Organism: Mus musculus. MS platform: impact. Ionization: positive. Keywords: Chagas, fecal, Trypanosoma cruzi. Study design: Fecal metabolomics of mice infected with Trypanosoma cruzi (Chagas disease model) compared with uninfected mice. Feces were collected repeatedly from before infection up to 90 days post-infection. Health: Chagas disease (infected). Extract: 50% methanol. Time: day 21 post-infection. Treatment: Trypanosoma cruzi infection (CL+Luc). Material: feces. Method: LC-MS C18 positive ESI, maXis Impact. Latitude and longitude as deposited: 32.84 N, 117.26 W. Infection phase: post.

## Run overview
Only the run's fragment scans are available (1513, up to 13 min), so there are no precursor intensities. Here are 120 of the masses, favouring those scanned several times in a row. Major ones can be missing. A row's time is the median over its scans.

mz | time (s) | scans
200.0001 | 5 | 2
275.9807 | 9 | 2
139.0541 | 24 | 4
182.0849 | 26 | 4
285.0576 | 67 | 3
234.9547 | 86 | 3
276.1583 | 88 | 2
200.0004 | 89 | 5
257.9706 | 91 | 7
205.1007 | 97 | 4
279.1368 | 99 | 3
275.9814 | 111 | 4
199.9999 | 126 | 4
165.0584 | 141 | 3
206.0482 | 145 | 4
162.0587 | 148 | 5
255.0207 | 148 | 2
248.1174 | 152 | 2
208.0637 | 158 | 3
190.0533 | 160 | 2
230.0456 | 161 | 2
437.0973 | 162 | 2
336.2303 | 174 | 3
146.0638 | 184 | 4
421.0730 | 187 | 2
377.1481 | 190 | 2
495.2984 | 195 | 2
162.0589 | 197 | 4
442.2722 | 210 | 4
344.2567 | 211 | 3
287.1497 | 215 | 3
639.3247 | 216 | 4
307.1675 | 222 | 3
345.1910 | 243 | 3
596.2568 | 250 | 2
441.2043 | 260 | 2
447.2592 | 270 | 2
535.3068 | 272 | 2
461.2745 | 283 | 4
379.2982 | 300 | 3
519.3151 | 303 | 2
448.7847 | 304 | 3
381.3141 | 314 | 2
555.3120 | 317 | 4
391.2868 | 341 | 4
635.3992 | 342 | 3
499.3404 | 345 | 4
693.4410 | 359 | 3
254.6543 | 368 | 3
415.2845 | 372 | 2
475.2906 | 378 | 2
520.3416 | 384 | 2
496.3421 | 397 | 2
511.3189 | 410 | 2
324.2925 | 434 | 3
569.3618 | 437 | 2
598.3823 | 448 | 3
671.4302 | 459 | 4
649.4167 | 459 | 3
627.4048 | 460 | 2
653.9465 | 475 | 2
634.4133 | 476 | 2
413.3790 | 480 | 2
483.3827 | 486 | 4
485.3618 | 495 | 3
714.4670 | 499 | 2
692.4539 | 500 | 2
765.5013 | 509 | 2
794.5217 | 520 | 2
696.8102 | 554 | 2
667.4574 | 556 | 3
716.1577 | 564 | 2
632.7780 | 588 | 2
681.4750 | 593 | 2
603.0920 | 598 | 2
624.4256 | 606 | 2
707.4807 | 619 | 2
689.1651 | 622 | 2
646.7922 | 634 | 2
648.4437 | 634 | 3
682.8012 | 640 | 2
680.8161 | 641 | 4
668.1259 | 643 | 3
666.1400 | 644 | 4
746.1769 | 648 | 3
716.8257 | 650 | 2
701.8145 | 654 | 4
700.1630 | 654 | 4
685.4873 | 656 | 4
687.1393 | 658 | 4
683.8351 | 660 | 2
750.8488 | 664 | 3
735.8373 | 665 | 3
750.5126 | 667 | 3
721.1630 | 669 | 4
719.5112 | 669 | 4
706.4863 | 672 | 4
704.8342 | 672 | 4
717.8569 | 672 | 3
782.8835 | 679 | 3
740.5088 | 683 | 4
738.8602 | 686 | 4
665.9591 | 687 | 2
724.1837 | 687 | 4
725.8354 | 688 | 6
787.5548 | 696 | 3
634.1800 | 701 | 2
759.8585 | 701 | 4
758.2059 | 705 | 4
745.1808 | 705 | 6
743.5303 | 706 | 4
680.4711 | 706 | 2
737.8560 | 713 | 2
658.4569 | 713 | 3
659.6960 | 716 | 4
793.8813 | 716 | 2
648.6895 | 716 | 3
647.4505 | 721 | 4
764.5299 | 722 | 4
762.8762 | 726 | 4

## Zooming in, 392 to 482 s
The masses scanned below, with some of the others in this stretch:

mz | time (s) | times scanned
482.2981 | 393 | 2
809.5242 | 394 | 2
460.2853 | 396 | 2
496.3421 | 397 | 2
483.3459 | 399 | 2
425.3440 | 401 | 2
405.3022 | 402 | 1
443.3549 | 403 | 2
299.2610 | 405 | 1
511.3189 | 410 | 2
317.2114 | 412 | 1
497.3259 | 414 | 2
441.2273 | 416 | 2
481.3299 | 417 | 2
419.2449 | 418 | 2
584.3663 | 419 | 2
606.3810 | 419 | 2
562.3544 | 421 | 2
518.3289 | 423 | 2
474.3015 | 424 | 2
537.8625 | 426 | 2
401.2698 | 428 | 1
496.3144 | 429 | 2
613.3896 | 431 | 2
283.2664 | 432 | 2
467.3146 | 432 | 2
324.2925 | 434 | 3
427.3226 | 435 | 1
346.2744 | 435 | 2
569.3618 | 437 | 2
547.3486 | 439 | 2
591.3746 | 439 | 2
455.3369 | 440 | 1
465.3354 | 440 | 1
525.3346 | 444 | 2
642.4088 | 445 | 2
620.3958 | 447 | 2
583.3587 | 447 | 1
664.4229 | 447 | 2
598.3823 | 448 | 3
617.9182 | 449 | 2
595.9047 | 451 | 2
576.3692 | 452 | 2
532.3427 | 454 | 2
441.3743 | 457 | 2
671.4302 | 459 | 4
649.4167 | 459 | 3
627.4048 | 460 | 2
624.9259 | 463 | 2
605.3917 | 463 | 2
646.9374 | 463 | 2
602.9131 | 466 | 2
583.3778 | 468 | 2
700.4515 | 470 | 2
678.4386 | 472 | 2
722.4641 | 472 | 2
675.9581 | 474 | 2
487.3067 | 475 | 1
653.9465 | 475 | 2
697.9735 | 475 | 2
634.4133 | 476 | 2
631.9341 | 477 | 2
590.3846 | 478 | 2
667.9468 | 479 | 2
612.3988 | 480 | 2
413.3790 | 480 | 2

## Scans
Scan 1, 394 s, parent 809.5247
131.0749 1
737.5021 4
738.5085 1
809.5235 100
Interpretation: Tentative composition C39H78NaO15+. This ion alone may not settle the call.

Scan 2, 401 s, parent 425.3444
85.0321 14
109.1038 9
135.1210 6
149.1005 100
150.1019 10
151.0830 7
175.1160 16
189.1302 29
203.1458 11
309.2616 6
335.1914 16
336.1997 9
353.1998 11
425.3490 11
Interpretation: Tentative composition C29H45O2+. Some main peaks are unassigned, so the spectrum may be mixed.

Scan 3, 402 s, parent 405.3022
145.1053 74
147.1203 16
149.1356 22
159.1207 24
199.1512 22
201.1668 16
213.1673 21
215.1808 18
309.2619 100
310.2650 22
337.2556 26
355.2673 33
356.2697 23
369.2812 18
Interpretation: Tentatively methyl (3alpha)-3-hydroxy-12-oxocholan-24-oate, COC(=O)CCC(C)C1CCC2C3CCC4CC(O)CCC4(C)C3CC(=O)C12C (C25H40O4, [M+H]+).

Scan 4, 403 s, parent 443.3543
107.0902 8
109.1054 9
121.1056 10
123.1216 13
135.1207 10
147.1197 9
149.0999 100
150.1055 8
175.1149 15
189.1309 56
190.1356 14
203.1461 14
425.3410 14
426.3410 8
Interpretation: Composition C29H47O3+; not identified further. A better scan would help confirm this. Some main peaks are unassigned, so the spectrum may be mixed.

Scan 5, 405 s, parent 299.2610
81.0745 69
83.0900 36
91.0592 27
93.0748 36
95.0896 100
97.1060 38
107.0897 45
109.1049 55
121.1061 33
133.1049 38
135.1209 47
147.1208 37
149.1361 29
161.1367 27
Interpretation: Composition C18H35O3+; not identified further. A better scan would help confirm this. Some main peaks are unassigned, so the spectrum may be mixed.

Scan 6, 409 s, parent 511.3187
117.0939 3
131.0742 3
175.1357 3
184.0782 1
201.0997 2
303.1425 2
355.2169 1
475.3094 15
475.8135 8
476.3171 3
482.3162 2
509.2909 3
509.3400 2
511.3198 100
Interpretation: Tentative composition C26H49NaO6P+. This ion alone may not settle the call.

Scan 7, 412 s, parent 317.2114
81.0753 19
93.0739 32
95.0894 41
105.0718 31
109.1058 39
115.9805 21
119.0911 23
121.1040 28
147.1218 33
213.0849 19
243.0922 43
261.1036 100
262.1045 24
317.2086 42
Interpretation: Tentative composition C20H29O3+. A better scan would help confirm this. Some main peaks are unassigned, so the spectrum may be mixed.

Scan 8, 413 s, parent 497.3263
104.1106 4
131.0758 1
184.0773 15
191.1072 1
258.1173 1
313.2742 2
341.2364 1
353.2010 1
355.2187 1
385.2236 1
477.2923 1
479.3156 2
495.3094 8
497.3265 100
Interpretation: Tentative composition C29H46NaO5+. A better scan would help confirm this.

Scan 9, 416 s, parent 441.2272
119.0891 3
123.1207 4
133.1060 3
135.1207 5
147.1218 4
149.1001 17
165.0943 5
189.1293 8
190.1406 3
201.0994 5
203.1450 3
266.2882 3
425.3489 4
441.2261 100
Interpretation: Composition C24H34NaO6+; not identified further. A better scan would help confirm this.

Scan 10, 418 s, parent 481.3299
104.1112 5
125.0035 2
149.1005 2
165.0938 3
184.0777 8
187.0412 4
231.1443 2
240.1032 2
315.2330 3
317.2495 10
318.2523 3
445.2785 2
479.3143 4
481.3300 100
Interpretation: No confident formula. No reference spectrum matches.

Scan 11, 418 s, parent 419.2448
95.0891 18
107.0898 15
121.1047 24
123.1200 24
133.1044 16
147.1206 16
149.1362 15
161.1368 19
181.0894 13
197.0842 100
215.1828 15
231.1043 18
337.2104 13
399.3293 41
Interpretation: Tentative composition C24H35O6+. A better scan would help confirm this. Some main peaks are unassigned, so the spectrum may be mixed.

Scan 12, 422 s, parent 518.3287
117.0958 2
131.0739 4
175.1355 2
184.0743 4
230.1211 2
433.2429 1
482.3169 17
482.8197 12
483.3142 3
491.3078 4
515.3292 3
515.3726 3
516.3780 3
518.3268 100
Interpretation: Tentative composition C26H49NO7P+. A better scan would help confirm this.

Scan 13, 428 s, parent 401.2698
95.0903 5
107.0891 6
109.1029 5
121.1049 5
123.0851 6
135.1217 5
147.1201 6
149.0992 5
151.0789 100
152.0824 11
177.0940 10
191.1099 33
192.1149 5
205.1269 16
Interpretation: Tentative composition C25H37O4+. Some main peaks are unassigned, so the spectrum may be mixed.

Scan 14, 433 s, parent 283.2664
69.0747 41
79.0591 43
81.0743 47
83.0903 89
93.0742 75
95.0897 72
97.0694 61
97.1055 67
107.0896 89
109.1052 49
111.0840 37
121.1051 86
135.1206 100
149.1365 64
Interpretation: Tentative composition C18H35O2+. A better scan would help confirm this. Some main peaks are unassigned, so the spectrum may be mixed.

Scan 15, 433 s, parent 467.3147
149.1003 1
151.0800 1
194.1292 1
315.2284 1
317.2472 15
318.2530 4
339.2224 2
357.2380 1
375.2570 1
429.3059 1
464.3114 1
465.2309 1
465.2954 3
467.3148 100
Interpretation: Tentative composition C28H44NaO4+. A better scan would help confirm this.
Assigned peaks:
  m/z 315.2284 C19H32NaO2+
  m/z 375.2570 C23H35O4+
  m/z 429.3059 C27H41O4+
  m/z 467.3148 C28H44NaO4+ (precursor)

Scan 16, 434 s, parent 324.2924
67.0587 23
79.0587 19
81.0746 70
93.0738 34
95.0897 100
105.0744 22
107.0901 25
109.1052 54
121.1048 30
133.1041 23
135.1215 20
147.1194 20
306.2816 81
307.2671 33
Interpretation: Tentative composition C20H38NO2+. A better scan would help confirm this. Some main peaks are unassigned, so the spectrum may be mixed.

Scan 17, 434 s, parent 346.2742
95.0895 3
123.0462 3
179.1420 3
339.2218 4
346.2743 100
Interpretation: Tentative composition C22H36NO2+. A better scan would help confirm this.

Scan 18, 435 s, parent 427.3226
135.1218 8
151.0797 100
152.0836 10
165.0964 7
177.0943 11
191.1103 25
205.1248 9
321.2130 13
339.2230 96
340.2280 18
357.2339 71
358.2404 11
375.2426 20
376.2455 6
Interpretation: Tentative composition C28H43O3+. Some main peaks are unassigned, so the spectrum may be mixed.

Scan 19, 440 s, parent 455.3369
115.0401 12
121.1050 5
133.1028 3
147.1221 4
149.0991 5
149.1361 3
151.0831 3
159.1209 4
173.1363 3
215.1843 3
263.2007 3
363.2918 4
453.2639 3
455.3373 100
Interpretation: Composition C24H48NaO6+; not identified further. A better scan would help confirm this.

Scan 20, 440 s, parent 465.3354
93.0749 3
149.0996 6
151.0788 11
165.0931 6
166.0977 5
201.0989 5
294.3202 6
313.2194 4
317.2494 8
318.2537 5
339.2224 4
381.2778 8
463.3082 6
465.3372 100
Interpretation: Tentative composition C29H46NaO3+. This ion alone may not settle the call.

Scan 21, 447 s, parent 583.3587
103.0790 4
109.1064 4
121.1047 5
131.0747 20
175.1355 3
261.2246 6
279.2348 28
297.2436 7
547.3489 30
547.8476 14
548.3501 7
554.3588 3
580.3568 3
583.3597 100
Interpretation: No confident formula. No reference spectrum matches.

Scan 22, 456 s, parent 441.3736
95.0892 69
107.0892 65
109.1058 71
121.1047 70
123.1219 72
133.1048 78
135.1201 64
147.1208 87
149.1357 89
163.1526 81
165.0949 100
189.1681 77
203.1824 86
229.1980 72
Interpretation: Composition C30H49O2+; not identified further. A better scan would help confirm this. Some main peaks are unassigned, so the spectrum may be mixed.

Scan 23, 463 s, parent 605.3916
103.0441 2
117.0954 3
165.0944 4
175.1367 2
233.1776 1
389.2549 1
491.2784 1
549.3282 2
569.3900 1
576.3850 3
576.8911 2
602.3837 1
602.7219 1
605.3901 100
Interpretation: Losses from the precursor: C4H8 to 549.3282. No confident formula. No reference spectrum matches.

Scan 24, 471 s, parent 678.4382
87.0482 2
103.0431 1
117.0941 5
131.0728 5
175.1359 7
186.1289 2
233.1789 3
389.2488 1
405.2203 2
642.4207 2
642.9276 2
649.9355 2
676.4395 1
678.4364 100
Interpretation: Losses from the precursor: 2 H2O to 642.4207. No confident formula. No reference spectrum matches.

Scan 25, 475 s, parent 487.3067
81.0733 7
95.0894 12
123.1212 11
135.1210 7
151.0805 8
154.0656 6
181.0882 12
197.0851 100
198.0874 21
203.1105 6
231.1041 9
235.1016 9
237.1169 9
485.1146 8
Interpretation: Composition C29H43O6+; not identified further. A better scan would help confirm this. Some main peaks are unassigned, so the spectrum may be mixed.

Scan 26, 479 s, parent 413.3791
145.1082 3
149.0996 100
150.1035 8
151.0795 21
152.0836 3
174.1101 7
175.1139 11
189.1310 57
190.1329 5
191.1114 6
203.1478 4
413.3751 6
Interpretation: Tentative composition C29H49O+. A better scan would help confirm this. Some main peaks are unassigned, so the spectrum may be mixed.

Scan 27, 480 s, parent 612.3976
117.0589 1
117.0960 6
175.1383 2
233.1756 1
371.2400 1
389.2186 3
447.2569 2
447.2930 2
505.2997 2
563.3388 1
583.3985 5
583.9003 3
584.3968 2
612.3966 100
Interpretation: No confident formula. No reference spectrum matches.

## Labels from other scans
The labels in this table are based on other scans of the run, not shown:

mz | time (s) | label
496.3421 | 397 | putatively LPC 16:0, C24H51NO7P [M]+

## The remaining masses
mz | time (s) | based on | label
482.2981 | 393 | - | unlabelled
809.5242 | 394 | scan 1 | tentatively C39H78NaO15+
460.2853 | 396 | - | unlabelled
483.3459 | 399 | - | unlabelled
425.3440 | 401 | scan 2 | tentatively C29H45O2+ (the spectrum may be mixed)
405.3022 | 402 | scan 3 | tentatively methyl (3alpha)-3-hydroxy-12-oxocholan-24-oate, C25H40O4 [M+H]+
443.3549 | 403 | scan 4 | probably C29H47O3+ (the spectrum may be mixed)
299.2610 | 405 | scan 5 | probably C18H35O3+ (the spectrum may be mixed)
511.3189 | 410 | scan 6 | tentatively C26H49NaO6P+
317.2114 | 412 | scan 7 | tentatively C20H29O3+ (the spectrum may be mixed)
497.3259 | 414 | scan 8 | tentatively C29H46NaO5+
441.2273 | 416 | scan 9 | probably C24H34NaO6+
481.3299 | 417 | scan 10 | unlabelled
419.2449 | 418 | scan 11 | tentatively C24H35O6+ (the spectrum may be mixed)
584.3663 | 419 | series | probably an ethoxylated polymer, one of a series 44.026 Da apart in neutral mass
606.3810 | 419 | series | probably an ethoxylated polymer, one of a series 44.026 Da apart in neutral mass
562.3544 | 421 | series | probably an ethoxylated polymer, one of a series 44.026 Da apart in neutral mass
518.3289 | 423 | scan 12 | tentatively C26H49NO7P+, in a PEG-type series, so probably a contaminant
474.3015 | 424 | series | probably an ethoxylated polymer, one of a series 44.026 Da apart in neutral mass
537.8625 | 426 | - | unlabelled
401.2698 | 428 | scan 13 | tentatively C25H37O4+ (the spectrum may be mixed)
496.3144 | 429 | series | probably an ethoxylated polymer, one of a series 44.026 Da apart in neutral mass
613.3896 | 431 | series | probably an ethoxylated polymer, one of a series 44.026 Da apart in neutral mass
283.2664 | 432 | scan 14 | tentatively C18H35O2+ (the spectrum may be mixed)
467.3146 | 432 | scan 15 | tentatively C28H44NaO4+
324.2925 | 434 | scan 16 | tentatively C20H38NO2+ (the spectrum may be mixed)
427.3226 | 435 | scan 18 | tentatively C28H43O3+ (the spectrum may be mixed)
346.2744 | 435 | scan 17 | tentatively C22H36NO2+
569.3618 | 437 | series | probably an ethoxylated polymer, one of a series 44.026 Da apart in neutral mass
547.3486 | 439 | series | probably an ethoxylated polymer, one of a series 44.026 Da apart in neutral mass
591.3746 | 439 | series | probably an ethoxylated polymer, one of a series 44.026 Da apart in neutral mass
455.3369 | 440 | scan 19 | probably C24H48NaO6+
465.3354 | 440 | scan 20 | tentatively C29H46NaO3+
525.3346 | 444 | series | probably an ethoxylated polymer, one of a series 44.026 Da apart in neutral mass
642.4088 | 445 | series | probably an ethoxylated polymer, one of a series 44.026 Da apart in neutral mass
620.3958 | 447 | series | probably an ethoxylated polymer, one of a series 44.026 Da apart in neutral mass
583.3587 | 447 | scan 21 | unlabelled
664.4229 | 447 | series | probably an ethoxylated polymer, one of a series 44.026 Da apart in neutral mass
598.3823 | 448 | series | probably an ethoxylated polymer, one of a series 44.026 Da apart in neutral mass
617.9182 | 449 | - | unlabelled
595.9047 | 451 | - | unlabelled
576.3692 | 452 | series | probably an ethoxylated polymer, one of a series 44.026 Da apart in neutral mass
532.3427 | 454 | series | probably an ethoxylated polymer, one of a series 44.026 Da apart in neutral mass
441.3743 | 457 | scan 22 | probably C30H49O2+ (the spectrum may be mixed)
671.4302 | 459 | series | probably an ethoxylated polymer, one of a series 44.026 Da apart in neutral mass
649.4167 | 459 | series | probably an ethoxylated polymer, one of a series 44.026 Da apart in neutral mass
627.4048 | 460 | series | probably an ethoxylated polymer, one of a series 44.026 Da apart in neutral mass
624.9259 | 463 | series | probably an ethoxylated polymer, one of a series 44.026 Da apart in neutral mass
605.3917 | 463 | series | probably an ethoxylated polymer, one of a series 44.026 Da apart in neutral mass
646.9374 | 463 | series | probably an ethoxylated polymer, one of a series 44.026 Da apart in neutral mass
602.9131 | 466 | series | probably an ethoxylated polymer, one of a series 44.026 Da apart in neutral mass
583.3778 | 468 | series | probably an ethoxylated polymer, one of a series 44.026 Da apart in neutral mass
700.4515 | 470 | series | probably an ethoxylated polymer, one of a series 44.026 Da apart in neutral mass
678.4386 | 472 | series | probably an ethoxylated polymer, one of a series 44.026 Da apart in neutral mass
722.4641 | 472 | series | probably an ethoxylated polymer, one of a series 44.026 Da apart in neutral mass
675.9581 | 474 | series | probably an ethoxylated polymer, one of a series 44.026 Da apart in neutral mass
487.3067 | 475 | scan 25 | probably C29H43O6+ (the spectrum may be mixed)
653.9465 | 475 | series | probably an ethoxylated polymer, one of a series 44.026 Da apart in neutral mass
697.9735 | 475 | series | probably an ethoxylated polymer, one of a series 44.026 Da apart in neutral mass
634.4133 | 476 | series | probably an ethoxylated polymer, one of a series 44.026 Da apart in neutral mass
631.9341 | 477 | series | probably an ethoxylated polymer, one of a series 44.026 Da apart in neutral mass
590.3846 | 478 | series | probably an ethoxylated polymer, one of a series 44.026 Da apart in neutral mass
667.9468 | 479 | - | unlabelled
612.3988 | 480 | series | probably an ethoxylated polymer, one of a series 44.026 Da apart in neutral mass
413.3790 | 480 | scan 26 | tentatively C29H49O+ (the spectrum may be mixed)